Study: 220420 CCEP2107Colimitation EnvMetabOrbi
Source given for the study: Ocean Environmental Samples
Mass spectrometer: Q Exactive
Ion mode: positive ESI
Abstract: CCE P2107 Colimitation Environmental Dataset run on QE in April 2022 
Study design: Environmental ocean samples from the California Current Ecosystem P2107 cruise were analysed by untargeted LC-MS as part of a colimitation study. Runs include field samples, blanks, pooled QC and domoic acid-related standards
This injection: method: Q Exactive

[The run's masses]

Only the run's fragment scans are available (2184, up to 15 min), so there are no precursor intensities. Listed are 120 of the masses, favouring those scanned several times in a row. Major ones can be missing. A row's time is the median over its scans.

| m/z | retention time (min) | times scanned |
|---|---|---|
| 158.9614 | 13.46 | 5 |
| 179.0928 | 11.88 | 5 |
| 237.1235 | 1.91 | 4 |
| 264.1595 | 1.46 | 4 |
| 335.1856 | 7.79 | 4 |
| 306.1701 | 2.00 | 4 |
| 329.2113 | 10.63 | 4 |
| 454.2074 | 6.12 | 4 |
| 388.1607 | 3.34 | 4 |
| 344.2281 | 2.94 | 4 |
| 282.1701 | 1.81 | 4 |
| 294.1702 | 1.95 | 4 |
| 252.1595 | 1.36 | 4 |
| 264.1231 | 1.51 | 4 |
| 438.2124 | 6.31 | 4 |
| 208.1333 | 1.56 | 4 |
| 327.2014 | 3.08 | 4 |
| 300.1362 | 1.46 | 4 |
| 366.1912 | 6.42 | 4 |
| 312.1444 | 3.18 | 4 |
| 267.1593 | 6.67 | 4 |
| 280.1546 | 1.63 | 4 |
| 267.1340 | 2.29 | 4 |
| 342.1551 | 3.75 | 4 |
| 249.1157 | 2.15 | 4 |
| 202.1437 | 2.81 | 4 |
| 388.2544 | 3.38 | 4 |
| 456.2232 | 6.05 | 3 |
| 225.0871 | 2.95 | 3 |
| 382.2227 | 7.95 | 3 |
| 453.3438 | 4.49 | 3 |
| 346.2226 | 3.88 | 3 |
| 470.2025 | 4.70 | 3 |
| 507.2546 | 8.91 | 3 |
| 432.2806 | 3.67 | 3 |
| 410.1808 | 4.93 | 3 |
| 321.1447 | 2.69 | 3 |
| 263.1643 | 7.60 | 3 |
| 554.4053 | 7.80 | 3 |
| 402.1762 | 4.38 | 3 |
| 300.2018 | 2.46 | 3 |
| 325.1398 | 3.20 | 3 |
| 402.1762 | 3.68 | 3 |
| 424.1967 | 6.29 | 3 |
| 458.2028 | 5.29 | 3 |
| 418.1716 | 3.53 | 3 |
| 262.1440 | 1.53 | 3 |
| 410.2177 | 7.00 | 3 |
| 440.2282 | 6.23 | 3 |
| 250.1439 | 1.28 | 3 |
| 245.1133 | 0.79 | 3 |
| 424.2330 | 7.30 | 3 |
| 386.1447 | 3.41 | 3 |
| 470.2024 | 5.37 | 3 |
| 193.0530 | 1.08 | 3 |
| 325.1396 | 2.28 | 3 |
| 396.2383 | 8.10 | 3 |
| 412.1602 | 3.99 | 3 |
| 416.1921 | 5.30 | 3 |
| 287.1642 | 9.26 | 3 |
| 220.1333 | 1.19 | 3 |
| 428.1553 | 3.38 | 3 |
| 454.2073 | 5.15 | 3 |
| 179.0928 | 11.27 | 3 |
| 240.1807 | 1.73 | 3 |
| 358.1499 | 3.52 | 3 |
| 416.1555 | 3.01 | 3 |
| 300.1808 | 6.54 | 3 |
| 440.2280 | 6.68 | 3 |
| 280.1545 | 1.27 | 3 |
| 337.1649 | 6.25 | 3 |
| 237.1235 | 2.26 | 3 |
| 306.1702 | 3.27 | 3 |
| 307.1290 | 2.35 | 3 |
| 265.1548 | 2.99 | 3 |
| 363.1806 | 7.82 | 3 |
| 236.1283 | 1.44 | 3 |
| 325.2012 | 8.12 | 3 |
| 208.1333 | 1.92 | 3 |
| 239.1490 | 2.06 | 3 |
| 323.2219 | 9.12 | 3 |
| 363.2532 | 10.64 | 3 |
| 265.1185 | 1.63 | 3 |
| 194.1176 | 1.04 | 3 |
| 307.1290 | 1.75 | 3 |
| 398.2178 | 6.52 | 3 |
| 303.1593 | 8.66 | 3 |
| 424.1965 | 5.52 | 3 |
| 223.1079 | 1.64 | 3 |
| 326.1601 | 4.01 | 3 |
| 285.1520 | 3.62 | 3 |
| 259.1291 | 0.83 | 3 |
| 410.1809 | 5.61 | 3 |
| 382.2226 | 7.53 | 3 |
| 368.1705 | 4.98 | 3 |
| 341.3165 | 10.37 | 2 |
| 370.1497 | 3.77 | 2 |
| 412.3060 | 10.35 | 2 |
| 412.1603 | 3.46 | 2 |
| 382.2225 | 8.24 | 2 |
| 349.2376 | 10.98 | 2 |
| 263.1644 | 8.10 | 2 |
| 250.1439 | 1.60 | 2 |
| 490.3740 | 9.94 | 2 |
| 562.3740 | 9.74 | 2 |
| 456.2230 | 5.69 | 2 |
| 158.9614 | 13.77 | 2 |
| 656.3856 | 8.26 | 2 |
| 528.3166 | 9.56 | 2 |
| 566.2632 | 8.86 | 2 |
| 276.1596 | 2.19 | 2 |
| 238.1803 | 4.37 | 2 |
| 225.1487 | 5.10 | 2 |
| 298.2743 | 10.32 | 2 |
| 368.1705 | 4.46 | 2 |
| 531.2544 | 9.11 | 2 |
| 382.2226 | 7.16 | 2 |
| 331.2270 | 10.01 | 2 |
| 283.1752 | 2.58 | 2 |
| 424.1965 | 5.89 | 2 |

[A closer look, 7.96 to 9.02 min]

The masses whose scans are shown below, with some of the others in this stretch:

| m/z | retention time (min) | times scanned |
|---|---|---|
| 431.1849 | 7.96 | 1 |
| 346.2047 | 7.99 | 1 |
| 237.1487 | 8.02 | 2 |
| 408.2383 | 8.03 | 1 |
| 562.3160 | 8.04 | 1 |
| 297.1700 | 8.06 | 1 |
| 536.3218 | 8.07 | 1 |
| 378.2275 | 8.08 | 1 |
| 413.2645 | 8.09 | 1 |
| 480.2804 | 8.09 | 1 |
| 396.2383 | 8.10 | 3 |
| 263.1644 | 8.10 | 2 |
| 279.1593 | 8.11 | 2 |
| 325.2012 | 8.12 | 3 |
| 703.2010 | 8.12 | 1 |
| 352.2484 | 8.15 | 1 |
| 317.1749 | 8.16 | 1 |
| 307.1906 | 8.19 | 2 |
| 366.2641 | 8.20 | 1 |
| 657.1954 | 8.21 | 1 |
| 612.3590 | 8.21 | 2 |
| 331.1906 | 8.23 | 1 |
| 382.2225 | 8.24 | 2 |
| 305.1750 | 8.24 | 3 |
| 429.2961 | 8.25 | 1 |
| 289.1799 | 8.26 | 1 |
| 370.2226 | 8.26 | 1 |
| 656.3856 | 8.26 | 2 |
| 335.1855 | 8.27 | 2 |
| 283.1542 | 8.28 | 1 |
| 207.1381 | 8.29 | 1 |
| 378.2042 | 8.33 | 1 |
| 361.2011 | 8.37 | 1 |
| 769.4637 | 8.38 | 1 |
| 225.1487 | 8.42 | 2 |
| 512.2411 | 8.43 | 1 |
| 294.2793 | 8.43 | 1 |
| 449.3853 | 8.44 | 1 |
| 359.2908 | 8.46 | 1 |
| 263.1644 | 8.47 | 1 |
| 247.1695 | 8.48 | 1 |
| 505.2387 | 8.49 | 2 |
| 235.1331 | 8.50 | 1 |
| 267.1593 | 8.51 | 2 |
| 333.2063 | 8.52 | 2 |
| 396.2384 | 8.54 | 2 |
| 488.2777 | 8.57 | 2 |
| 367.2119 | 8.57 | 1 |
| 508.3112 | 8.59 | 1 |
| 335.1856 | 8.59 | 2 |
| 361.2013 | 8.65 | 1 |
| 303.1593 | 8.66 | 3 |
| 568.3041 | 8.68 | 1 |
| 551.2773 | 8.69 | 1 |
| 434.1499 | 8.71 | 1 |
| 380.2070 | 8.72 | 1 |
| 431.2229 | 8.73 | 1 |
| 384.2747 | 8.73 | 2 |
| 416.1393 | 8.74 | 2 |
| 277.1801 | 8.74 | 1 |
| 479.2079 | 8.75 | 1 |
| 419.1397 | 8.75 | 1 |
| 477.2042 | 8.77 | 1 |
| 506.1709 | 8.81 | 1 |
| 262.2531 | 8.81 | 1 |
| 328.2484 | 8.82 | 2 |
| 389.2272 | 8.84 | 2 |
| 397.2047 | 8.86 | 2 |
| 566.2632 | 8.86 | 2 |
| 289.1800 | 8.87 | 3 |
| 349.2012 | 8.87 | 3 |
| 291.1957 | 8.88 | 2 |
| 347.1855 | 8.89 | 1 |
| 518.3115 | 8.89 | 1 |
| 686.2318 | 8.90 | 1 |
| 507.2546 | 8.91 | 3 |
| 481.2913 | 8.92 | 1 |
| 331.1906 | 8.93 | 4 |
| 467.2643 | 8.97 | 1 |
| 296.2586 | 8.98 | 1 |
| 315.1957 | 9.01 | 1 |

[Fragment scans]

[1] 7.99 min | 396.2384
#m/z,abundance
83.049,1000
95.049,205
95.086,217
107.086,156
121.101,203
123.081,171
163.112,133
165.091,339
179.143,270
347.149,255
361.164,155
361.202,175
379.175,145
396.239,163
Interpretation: The ion is C21H34NO6+. (p = 1.00).
Fragment ions: 83.049 C5H7O+; 95.049 C6H7O+; 95.086 C7H11+; 107.086 C8H11+; 123.081 C8H11O+; 163.112 C11H15O+; 165.091 C10H13O2+; 179.143 C12H19O+; 361.202 C21H29O5+ loss of H2O + NH3; 396.239 C21H34NO6+ (precursor)

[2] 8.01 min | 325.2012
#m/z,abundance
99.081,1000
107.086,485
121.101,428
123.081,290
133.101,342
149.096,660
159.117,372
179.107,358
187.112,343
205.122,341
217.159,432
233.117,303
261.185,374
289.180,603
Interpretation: The ion is C18H29O5+. (p = 1.00).
Fragment ions: 99.081 C6H11O+; 107.086 C8H11+; 123.081 C8H11O+; 149.096 C10H13O+; 159.117 C12H15+; 179.107 C11H15O2+; 205.122 C13H17O2+; 217.159 C15H21O+; 261.185 C17H25O2+ loss of CH2O2 + H2O; 289.180 C18H25O3+ loss of 2 H2O

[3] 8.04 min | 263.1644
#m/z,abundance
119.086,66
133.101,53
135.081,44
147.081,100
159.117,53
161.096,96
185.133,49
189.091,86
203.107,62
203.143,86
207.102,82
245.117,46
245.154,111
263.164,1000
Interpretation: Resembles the [M+H]+ spectrum of parthenolide (C=C1C(=O)OC2C1CCC(C)=CCCC1(C)OC21, m/z 249.1485); the precursor differs by +CH2. Likely C16H22O3, observed as [M+H]+. Treat the relationship as a lead only.
Fragment ions: 119.086 C9H11+; 135.081 C9H11O+; 147.081 C10H11O+; 159.117 C12H15+; 161.096 C11H13O+; 185.133 C14H17+ loss of C2H6O3; 189.091 C12H13O2+ loss of C4H10O; 203.107 C13H15O2+ loss of C3H8O; 203.143 C14H19O+ loss of C2H4O2; 245.154 C16H21O2+ loss of H2O; 263.164 C16H23O3+ (precursor)

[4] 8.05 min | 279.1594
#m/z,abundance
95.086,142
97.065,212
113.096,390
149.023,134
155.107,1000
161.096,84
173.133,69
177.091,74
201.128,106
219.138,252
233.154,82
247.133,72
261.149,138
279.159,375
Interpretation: Likely formula C16H22O4 ([M+H]+, ion C16H23O4+). (p = 0.88).
Fragment ions: 95.086 C7H11+; 97.065 C6H9O+; 113.096 C7H13O+; 149.023 C8H5O3+; 155.107 C9H15O2+; 161.096 C11H13O+; 173.133 C13H17+; 177.091 C11H13O2+; 201.128 C14H17O+ loss of C2H6O3; 219.138 C14H19O2+ loss of C2H4O2; 233.154 C15H21O2+ loss of CH2O2; 247.133 C15H19O3+ loss of CH4O; 261.149 C16H21O3+ loss of H2O; 279.159 C16H23O4+ (precursor)

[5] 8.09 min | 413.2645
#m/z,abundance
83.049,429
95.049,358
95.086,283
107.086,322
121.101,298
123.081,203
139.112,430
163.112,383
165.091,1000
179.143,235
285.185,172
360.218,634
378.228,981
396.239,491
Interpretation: The ion is C21H37N2O6+. (p = 0.97).
Fragment ions: 83.049 C5H7O+; 95.049 C6H7O+; 95.086 C7H11+; 107.086 C8H11+; 123.081 C8H11O+; 139.112 C9H15O+; 163.112 C11H15O+; 165.091 C10H13O2+; 179.143 C12H19O+; 285.185 C19H25O2+; 360.218 C21H30NO4+ loss of 2 H2O + NH3; 378.228 C21H32NO5+ loss of H2O + NH3; 396.239 C21H34NO6+ loss of NH3

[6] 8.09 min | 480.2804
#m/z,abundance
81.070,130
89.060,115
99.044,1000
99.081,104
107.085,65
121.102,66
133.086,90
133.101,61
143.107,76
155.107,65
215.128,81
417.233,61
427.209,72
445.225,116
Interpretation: Likely formula C22H38O10 ([M+NH4]+, ion C22H42NO10+). A better scan would help confirm this. (p = 0.92).
Fragment ions: 81.070 C6H9+; 89.060 C4H9O2+; 99.044 C5H7O2+; 99.081 C6H11O+; 107.085 C8H11+; 143.107 C8H15O2+; 155.107 C9H15O2+; 215.128 C11H19O4+

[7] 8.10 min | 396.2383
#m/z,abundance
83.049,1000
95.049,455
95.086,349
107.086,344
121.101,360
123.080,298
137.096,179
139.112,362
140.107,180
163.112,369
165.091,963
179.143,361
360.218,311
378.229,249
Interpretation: The ion is C21H34NO6+. (p = 1.00).
Fragment ions: 83.049 C5H7O+; 95.049 C6H7O+; 95.086 C7H11+; 107.086 C8H11+; 123.080 C8H11O+; 137.096 C9H13O+; 139.112 C9H15O+; 140.107 C8H14NO+; 163.112 C11H15O+; 165.091 C10H13O2+; 179.143 C12H19O+; 360.218 C21H30NO4+ loss of 2 H2O; 378.229 C21H32NO5+ loss of H2O

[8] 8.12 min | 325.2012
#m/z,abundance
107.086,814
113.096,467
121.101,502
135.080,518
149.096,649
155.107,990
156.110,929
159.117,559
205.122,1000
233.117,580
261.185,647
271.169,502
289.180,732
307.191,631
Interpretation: The ion is C18H29O5+. (p = 1.00).
Fragment ions: 107.086 C8H11+; 113.096 C7H13O+; 135.080 C9H11O+; 149.096 C10H13O+; 155.107 C9H15O2+; 159.117 C12H15+; 205.122 C13H17O2+; 261.185 C17H25O2+ loss of CH2O2 + H2O; 271.169 C18H23O2+ loss of 3 H2O; 289.180 C18H25O3+ loss of 2 H2O; 307.191 C18H27O4+ loss of H2O

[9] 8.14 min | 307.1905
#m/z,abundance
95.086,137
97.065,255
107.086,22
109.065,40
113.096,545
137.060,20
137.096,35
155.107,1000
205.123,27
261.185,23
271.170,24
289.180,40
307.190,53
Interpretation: Tentative composition C18H27O4+. (p = 0.77).
Fragment ions: 95.086 C7H11+; 97.065 C6H9O+; 113.096 C7H13O+; 155.107 C9H15O2+; 289.180 C18H25O3+ loss of H2O; 307.190 C18H27O4+ (precursor)

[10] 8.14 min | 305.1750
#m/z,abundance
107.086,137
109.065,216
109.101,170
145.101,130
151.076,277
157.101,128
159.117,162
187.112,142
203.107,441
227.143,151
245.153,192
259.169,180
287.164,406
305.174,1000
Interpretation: The ion is C18H25O4+. (p = 0.98).
Fragment ions: 107.086 C8H11+; 109.065 C7H9O+; 109.101 C8H13+; 151.076 C9H11O2+; 157.101 C12H13+; 159.117 C12H15+; 187.112 C13H15O+; 203.107 C13H15O2+; 227.143 C16H19O+ loss of C2H6O3; 245.153 C16H21O2+ loss of C2H4O2; 259.169 C17H23O2+ loss of CH2O2; 287.164 C18H23O3+ loss of H2O; 305.174 C18H25O4+ (precursor)

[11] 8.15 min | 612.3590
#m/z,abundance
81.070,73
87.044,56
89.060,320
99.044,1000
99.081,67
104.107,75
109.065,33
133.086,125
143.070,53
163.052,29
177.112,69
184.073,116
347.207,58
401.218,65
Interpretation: Likely formula C28H50O13 ([M+NH4]+, ion C28H54NO13+). (p = 0.94).
Fragment ions: 81.070 C6H9+; 87.044 C4H7O2+; 89.060 C4H9O2+; 99.044 C5H7O2+; 99.081 C6H11O+; 143.070 C7H11O3+; 177.112 C8H17O4+; 347.207 C17H31O7+

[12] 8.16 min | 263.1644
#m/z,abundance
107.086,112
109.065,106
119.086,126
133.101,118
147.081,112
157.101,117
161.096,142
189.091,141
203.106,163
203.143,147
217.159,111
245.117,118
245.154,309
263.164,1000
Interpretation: Level 3: related to the [M+H]+ ion of Damsin, C=C1C(=O)OC2C1CCC(C)C1CCC(=O)C12C, with +CH2 (+14.0157 Da). That gives C16H22O3 ([M+H]+). Likely change: one more CH2 (methylated form or homolog). The scaffold is a hypothesis.
Fragment ions: 107.086 C8H11+; 109.065 C7H9O+; 119.086 C9H11+; 147.081 C10H11O+; 157.101 C12H13+; 161.096 C11H13O+; 189.091 C12H13O2+ loss of C4H10O; 203.106 C13H15O2+ loss of C3H8O; 203.143 C14H19O+ loss of C2H4O2; 217.159 C15H21O+ loss of CH2O2; 245.154 C16H21O2+ loss of H2O; 263.164 C16H23O3+ (precursor)

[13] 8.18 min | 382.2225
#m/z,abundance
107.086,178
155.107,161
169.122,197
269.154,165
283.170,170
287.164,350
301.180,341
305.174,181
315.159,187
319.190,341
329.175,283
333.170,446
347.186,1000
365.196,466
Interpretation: Likely formula C20H28O6 ([M+NH4]+, ion C20H32NO6+). (p = 0.96).
Fragment ions: 107.086 C8H11+; 155.107 C9H15O2+; 169.122 C10H17O2+; 269.154 C18H21O2+; 283.170 C19H23O2+; 287.164 C18H23O3+; 301.180 C19H25O3+; 305.174 C18H25O4+ loss of C2H7NO2; 315.159 C19H23O4+; 319.190 C19H27O4+ loss of CH5NO2; 329.175 C20H25O4+ loss of 2 H2O + NH3; 333.170 C19H25O5+; 347.186 C20H27O5+ loss of H2O + NH3; 365.196 C20H29O6+ loss of NH3

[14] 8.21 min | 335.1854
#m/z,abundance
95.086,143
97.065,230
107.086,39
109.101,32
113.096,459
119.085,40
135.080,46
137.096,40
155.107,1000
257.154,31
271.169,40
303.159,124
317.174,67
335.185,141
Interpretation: The ion is C19H27O5+. (p = 1.00).
Fragment ions: 95.086 C7H11+; 97.065 C6H9O+; 113.096 C7H13O+; 135.080 C9H11O+; 155.107 C9H15O2+; 303.159 C18H23O4+ loss of CH4O; 317.174 C19H25O4+ loss of H2O; 335.185 C19H27O5+ (precursor)

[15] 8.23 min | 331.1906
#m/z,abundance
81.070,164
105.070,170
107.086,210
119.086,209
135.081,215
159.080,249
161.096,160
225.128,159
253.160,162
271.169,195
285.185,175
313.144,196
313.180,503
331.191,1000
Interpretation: The ion is C20H27O4+. (p = 1.00).
Fragment ions: 81.070 C6H9+; 105.070 C8H9+; 107.086 C8H11+; 119.086 C9H11+; 135.081 C9H11O+; 159.080 C11H11O+; 161.096 C11H13O+; 225.128 C16H17O+; 253.160 C18H21O+ loss of C2H6O3; 271.169 C18H23O2+ loss of C2H4O2; 285.185 C19H25O2+ loss of CH2O2; 313.180 C20H25O3+ loss of H2O; 331.191 C20H27O4+ (precursor)

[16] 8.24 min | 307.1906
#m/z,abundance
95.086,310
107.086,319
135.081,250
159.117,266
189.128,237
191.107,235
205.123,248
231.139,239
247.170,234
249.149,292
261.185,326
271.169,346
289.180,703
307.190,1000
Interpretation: Level 3: related to the [M+H]+ ion of parthenolide, C=C1C(=O)OC2C1CCC(C)=CCCC1(C)OC21, with +C3H6O (+58.0419 Da). Likely C18H26O4, observed as [M+H]+. The scaffold is a hypothesis.
Fragment ions: 95.086 C7H11+; 107.086 C8H11+; 159.117 C12H15+; 189.128 C13H17O+; 191.107 C12H15O2+; 205.123 C13H17O2+; 231.139 C15H19O2+ loss of C3H8O2; 247.170 C16H23O2+ loss of C2H4O2; 249.149 C15H21O3+ loss of C3H6O; 261.185 C17H25O2+ loss of CH2O2; 271.169 C18H23O2+ loss of 2 H2O; 289.180 C18H25O3+ loss of H2O; 307.190 C18H27O4+ (precursor)

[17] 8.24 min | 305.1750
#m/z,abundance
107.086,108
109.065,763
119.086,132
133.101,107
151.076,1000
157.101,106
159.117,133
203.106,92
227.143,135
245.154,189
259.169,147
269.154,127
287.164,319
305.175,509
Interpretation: The ion is C18H25O4+. (p = 1.00).
Fragment ions: 107.086 C8H11+; 109.065 C7H9O+; 119.086 C9H11+; 151.076 C9H11O2+; 157.101 C12H13+; 159.117 C12H15+; 203.106 C13H15O2+; 227.143 C16H19O+ loss of C2H6O3; 245.154 C16H21O2+ loss of C2H4O2; 259.169 C17H23O2+ loss of CH2O2; 269.154 C18H21O2+ loss of 2 H2O; 287.164 C18H23O3+ loss of H2O; 305.175 C18H25O4+ (precursor)

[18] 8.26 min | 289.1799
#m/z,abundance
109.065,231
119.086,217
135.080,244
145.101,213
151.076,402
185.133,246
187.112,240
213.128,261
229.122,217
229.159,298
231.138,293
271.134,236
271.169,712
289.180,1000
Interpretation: The ion is C18H25O3+. (p = 1.00).
Fragment ions: 109.065 C7H9O+; 119.086 C9H11+; 135.080 C9H11O+; 151.076 C9H11O2+; 185.133 C14H17+; 187.112 C13H15O+; 213.128 C15H17O+ loss of C3H8O2; 229.122 C15H17O2+ loss of C3H8O; 229.159 C16H21O+ loss of C2H4O2; 231.138 C15H19O2+ loss of C3H6O; 271.169 C18H23O2+ loss of H2O; 289.180 C18H25O3+ (precursor)

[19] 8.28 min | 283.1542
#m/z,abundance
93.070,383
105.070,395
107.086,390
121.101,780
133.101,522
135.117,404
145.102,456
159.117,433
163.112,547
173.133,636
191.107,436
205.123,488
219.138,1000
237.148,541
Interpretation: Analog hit: Dihydroartemisinin | CC1CCC2C(C)C(O)OC3OC4(C)CCC1C32OO4 | [M+H-H2O]+ | delta +15.9949 | +O. That gives C15H23O5+. Treat the relationship as a lead only.
Fragment ions: 93.070 C7H9+; 105.070 C8H9+; 107.086 C8H11+; 135.117 C10H15+; 163.112 C11H15O+; 191.107 C12H15O2+ loss of C3H8O3; 205.123 C13H17O2+ loss of C2H6O3; 219.138 C14H19O2+ loss of CH2O2 + H2O; 237.148 C14H21O3+ loss of CH2O2

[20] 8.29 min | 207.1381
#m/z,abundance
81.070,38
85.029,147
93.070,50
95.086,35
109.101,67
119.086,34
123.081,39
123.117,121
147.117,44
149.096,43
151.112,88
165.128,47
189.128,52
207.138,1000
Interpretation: The ion is C13H19O2+. (p = 0.99).
Fragment ions: 81.070 C6H9+; 85.029 C4H5O2+; 93.070 C7H9+; 95.086 C7H11+; 109.101 C8H13+ loss of C5H6O2; 119.086 C9H11+ loss of C4H8O2; 123.081 C8H11O+ loss of C5H8O; 123.117 C9H15+ loss of C4H4O2; 147.117 C11H15+ loss of C2H4O2; 149.096 C10H13O+ loss of C3H6O; 151.112 C10H15O+ loss of C3H4O; 165.128 C11H17O+ loss of C2H2O; 189.128 C13H17O+ loss of H2O; 207.138 C13H19O2+ (precursor)

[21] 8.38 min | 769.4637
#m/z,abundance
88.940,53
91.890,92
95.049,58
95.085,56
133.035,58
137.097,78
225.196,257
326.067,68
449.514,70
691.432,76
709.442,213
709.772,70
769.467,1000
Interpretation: Mass differences fit C2H4O2 to 709.442. Small ions: 95.085 C7H11+, 95.049 C6H7O+.

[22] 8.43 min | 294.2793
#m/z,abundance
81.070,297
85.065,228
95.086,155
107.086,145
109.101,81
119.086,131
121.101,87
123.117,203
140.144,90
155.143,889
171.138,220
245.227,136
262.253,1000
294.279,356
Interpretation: Likely formula C19H35NO ([M+H]+, ion C19H36NO+). (p = 0.92).
Fragment ions: 81.070 C6H9+; 85.065 C5H9O+; 95.086 C7H11+; 107.086 C8H11+; 109.101 C8H13+; 119.086 C9H11+; 123.117 C9H15+; 140.144 C9H18N+; 155.143 C10H19O+; 245.227 C18H29+; 262.253 C18H32N+ loss of CH4O; 294.279 C19H36NO+ (precursor)

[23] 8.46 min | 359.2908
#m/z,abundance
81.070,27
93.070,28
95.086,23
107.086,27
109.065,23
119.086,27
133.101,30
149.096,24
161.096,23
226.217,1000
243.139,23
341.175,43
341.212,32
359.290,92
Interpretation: Likely formula C19H38N2O4 ([M+H]+, ion C19H39N2O4+). (p = 0.81).
Fragment ions: 226.217 C14H28NO+; 359.290 C19H39N2O4+ (precursor)
Chance of each structure for C19H38N2O4 [M+H]+: 0.19 CCCCCCCCCCCC(=O)NCCN(CCO)CCC(=O)O; 0.06 CCCCCCCCCCCC(=O)NCCN(CCO)C(C)C(=O)O; 0.75 something else

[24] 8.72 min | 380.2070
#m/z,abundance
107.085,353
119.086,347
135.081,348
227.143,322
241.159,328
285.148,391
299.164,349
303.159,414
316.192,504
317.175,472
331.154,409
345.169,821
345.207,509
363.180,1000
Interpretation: The ion is C20H30NO6+. (p = 1.00).
Fragment ions: 107.085 C8H11+; 119.086 C9H11+; 135.081 C9H11O+; 227.143 C16H19O+; 241.159 C17H21O+; 285.148 C18H21O3+; 299.164 C19H23O3+; 303.159 C18H23O4+ loss of C2H7NO2; 316.192 C19H26NO3+ loss of CH2O2 + H2O; 317.175 C19H25O4+ loss of CH5NO2; 331.154 C19H23O5+; 345.169 C20H25O5+ loss of H2O + NH3; 363.180 C20H27O6+ loss of NH3

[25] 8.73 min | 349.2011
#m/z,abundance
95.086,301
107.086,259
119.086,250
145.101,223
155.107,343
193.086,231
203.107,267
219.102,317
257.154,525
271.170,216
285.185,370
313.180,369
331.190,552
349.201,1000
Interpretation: Likely formula C20H28O5 ([M+H]+, ion C20H29O5+). (p = 0.87).
Fragment ions: 95.086 C7H11+; 107.086 C8H11+; 119.086 C9H11+; 155.107 C9H15O2+; 193.086 C11H13O3+; 203.107 C13H15O2+; 219.102 C13H15O3+; 257.154 C17H21O2+ loss of C3H8O3; 271.170 C18H23O2+ loss of C2H6O3; 285.185 C19H25O2+ loss of CH2O2 + H2O; 313.180 C20H25O3+ loss of 2 H2O; 331.190 C20H27O4+ loss of H2O; 349.201 C20H29O5+ (precursor)

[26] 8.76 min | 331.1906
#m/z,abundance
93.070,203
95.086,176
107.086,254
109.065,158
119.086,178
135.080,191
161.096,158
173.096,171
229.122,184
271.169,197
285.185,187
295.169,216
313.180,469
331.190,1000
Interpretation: The ion is C20H27O4+. (p = 1.00).
Fragment ions: 93.070 C7H9+; 95.086 C7H11+; 107.086 C8H11+; 109.065 C7H9O+; 119.086 C9H11+; 135.080 C9H11O+; 161.096 C11H13O+; 173.096 C12H13O+; 229.122 C15H17O2+; 271.169 C18H23O2+ loss of C2H4O2; 285.185 C19H25O2+ loss of CH2O2; 295.169 C20H23O2+ loss of 2 H2O; 313.180 C20H25O3+ loss of H2O; 331.190 C20H27O4+ (precursor)

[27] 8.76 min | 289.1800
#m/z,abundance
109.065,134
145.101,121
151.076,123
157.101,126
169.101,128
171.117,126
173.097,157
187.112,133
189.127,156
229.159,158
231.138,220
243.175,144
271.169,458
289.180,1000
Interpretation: The ion is C18H25O3+. (p = 1.00).
Fragment ions: 109.065 C7H9O+; 151.076 C9H11O2+; 157.101 C12H13+; 169.101 C13H13+; 171.117 C13H15+; 173.097 C12H13O+; 187.112 C13H15O+; 189.127 C13H17O+; 229.159 C16H21O+ loss of C2H4O2; 231.138 C15H19O2+ loss of C3H6O; 243.175 C17H23O+ loss of CH2O2; 271.169 C18H23O2+ loss of H2O; 289.180 C18H25O3+ (precursor)

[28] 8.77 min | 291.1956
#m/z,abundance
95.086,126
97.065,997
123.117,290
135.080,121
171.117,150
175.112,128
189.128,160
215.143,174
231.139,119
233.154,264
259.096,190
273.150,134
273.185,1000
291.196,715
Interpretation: The ion is C18H27O3+. (p = 1.00).
Fragment ions: 95.086 C7H11+; 97.065 C6H9O+; 123.117 C9H15+; 135.080 C9H11O+; 171.117 C13H15+; 175.112 C12H15O+; 189.128 C13H17O+; 215.143 C15H19O+ loss of C3H8O2; 231.139 C15H19O2+ loss of C3H8O; 233.154 C15H21O2+ loss of C3H6O; 273.185 C18H25O2+ loss of H2O; 291.196 C18H27O3+ (precursor)

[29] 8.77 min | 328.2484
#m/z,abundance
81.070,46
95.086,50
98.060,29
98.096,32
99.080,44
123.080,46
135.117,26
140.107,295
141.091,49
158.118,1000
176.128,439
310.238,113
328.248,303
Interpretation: C18H33NO4, [M+H]+: CC(C)CC1NC(=O)CCCCCCCC(C)OC(=O)CC1O or an isomer (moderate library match).
Fragment ions: 123.080 C8H11O+; 135.117 C10H15+; 140.107 C8H14NO+; 158.118 C8H16NO2+; 176.128 C8H18NO3+; 310.238 C18H32NO3+ loss of H2O; 328.248 C18H34NO4+ (precursor)

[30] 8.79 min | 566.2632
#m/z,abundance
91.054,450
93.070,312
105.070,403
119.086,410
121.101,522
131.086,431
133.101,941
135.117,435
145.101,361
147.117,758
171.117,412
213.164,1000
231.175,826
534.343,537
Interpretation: The ion is C25H44NO11S+. (p = 0.99).
Fragment ions: 91.054 C7H7+; 93.070 C7H9+; 105.070 C8H9+; 119.086 C9H11+; 131.086 C10H11+; 135.117 C10H15+; 147.117 C11H15+; 171.117 C13H15+; 213.164 C16H21+; 231.175 C16H23O+

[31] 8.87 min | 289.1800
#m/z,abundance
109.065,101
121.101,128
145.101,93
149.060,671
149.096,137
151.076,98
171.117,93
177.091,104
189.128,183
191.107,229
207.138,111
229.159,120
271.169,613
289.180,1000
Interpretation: Likely formula C18H24O3 ([M+H]+, ion C18H25O3+). (p = 0.88).
Fragment ions: 109.065 C7H9O+; 149.060 C9H9O2+; 149.096 C10H13O+; 151.076 C9H11O2+; 171.117 C13H15+; 177.091 C11H13O2+; 189.128 C13H17O+; 191.107 C12H15O2+ loss of C6H10O; 207.138 C13H19O2+ loss of C5H6O; 229.159 C16H21O+ loss of C2H4O2; 271.169 C18H23O2+ loss of H2O; 289.180 C18H25O3+ (precursor)

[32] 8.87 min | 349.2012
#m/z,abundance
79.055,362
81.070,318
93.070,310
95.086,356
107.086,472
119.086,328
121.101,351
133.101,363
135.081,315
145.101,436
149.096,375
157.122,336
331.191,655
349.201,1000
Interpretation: The ion is C20H29O5+. (p = 1.00).
Fragment ions: 79.055 C6H7+; 81.070 C6H9+; 93.070 C7H9+; 95.086 C7H11+; 107.086 C8H11+; 119.086 C9H11+; 135.081 C9H11O+; 149.096 C10H13O+; 157.122 C9H17O2+; 331.191 C20H27O4+ loss of H2O; 349.201 C20H29O5+ (precursor)

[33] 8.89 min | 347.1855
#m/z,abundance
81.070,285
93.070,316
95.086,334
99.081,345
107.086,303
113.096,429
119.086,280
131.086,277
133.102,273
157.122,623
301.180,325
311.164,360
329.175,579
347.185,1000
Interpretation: The ion is C20H27O5+. (p = 0.99).
Fragment ions: 81.070 C6H9+; 93.070 C7H9+; 95.086 C7H11+; 99.081 C6H11O+; 107.086 C8H11+; 113.096 C7H13O+; 119.086 C9H11+; 131.086 C10H11+; 157.122 C9H17O2+; 301.180 C19H25O3+ loss of CH2O2; 311.164 C20H23O3+ loss of 2 H2O; 329.175 C20H25O4+ loss of H2O; 347.185 C20H27O5+ (precursor)

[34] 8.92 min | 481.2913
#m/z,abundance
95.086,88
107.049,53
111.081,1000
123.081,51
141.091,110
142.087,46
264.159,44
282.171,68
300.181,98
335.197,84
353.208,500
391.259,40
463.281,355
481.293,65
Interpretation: The ion is C25H41N2O7+. (p = 0.97).
Fragment ions: 95.086 C7H11+; 107.049 C7H7O+; 111.081 C7H11O+; 123.081 C8H11O+; 141.091 C8H13O2+; 142.087 C7H12NO2+; 264.159 C15H22NO3+; 282.171 C15H24NO4+; 300.181 C15H26NO5+; 335.197 C18H27N2O4+; 353.208 C18H29N2O5+; 463.281 C25H39N2O6+ loss of H2O; 481.293 C25H41N2O7+ (precursor)

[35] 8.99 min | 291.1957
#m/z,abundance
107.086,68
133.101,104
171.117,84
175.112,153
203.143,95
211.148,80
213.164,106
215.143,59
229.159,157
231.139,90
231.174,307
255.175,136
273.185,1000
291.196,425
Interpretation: Likely formula C18H26O3 ([M+H]+, ion C18H27O3+). (p = 0.97).
Fragment ions: 107.086 C8H11+; 171.117 C13H15+; 175.112 C12H15O+; 203.143 C14H19O+ loss of C4H8O2; 211.148 C16H19+; 213.164 C16H21+ loss of C2H6O3; 215.143 C15H19O+ loss of C3H8O2; 229.159 C16H21O+ loss of C2H6O2; 231.174 C16H23O+ loss of C2H4O2; 255.175 C18H23O+ loss of 2 H2O; 273.185 C18H25O2+ loss of H2O; 291.196 C18H27O3+ (precursor)

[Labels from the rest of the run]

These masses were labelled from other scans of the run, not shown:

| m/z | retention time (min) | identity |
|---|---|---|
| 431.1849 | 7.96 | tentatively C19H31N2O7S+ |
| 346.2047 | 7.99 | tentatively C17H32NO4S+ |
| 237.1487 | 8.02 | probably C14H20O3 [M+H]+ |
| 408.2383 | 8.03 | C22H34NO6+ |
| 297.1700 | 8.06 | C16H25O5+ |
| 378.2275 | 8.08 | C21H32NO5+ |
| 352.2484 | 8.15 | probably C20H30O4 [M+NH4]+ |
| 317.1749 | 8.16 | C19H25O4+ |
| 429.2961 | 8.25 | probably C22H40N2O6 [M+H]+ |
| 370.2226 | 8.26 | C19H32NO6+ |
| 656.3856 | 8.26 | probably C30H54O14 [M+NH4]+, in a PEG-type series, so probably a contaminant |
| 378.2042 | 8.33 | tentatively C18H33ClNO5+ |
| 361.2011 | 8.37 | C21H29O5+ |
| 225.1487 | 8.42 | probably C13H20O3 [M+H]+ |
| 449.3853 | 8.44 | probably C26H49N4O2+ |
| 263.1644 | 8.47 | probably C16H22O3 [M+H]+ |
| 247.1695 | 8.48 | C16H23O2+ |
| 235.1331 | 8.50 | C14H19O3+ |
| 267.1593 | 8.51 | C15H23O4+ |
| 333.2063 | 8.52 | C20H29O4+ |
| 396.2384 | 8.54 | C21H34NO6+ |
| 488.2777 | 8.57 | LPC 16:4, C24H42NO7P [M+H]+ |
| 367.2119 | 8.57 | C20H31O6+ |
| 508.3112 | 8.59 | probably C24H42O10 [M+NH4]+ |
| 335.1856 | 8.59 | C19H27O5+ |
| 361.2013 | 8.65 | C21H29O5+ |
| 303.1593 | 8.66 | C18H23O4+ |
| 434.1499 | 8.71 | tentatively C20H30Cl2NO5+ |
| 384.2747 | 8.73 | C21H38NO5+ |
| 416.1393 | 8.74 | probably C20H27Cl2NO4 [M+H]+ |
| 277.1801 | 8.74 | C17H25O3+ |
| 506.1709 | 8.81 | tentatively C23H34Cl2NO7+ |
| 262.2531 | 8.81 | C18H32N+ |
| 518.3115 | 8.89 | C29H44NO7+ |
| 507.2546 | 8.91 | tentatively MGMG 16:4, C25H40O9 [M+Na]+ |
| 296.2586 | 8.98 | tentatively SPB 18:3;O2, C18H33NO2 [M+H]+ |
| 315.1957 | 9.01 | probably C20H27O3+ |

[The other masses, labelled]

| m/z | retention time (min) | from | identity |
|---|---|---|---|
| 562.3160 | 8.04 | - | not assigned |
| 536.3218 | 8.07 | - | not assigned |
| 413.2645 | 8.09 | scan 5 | C21H37N2O6+ |
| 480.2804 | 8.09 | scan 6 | probably C22H38O10 [M+NH4]+, in a PEG-type series, so probably a contaminant |
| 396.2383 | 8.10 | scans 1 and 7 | C21H34NO6+ |
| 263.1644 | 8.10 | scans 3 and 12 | probably C16H22O3 [M+H]+ |
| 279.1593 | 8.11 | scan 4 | probably C16H22O4 [M+H]+ |
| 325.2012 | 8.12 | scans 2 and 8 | C18H29O5+ |
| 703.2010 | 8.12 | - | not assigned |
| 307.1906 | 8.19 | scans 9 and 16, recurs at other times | probably C18H26O4 [M+H]+ (perhaps background, or a peak's tail) |
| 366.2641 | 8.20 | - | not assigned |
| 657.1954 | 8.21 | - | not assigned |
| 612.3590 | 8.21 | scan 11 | probably C28H50O13 [M+NH4]+, in a PEG-type series, so probably a contaminant |
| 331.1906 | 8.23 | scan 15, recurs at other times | C20H27O4+ (perhaps background, or a peak's tail) |
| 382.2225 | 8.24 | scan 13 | probably C20H28O6 [M+NH4]+ |
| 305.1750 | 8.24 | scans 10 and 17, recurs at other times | C18H25O4+ (perhaps background, or a peak's tail) |
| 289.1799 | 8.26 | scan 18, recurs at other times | C18H25O3+ (perhaps background, or a peak's tail) |
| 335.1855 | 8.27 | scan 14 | C19H27O5+ |
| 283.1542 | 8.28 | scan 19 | C15H23O5+ |
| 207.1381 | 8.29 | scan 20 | C13H19O2+ |
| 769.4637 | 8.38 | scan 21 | not assigned |
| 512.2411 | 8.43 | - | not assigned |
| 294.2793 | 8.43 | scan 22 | probably C19H35NO [M+H]+ |
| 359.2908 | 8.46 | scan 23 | probably C19H38N2O4 [M+H]+ |
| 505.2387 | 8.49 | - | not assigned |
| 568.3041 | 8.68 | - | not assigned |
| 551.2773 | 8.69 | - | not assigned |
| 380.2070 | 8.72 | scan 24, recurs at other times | C20H30NO6+ (perhaps background, or a peak's tail) |
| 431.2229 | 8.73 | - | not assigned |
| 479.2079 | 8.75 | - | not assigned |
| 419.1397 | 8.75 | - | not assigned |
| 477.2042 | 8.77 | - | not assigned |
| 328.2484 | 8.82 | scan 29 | tentatively CC(C)CC1NC(=O)CCCCCCCC(C)OC(=O)CC1O or an isomer, C18H33NO4 [M+H]+ |
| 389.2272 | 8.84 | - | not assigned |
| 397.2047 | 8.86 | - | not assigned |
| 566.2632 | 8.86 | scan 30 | C25H44NO11S+ |
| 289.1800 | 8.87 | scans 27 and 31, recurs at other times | probably C18H24O3 [M+H]+ (perhaps background, or a peak's tail) |
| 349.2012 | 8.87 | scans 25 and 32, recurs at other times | probably C20H28O5 [M+H]+ (perhaps background, or a peak's tail) |
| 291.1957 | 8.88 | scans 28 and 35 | probably C18H26O3 [M+H]+ |
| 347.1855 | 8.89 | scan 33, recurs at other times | C20H27O5+ (perhaps background, or a peak's tail) |
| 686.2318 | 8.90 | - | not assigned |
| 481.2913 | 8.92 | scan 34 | C25H41N2O7+ |
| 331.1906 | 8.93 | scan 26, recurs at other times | C20H27O4+ (perhaps background, or a peak's tail) |
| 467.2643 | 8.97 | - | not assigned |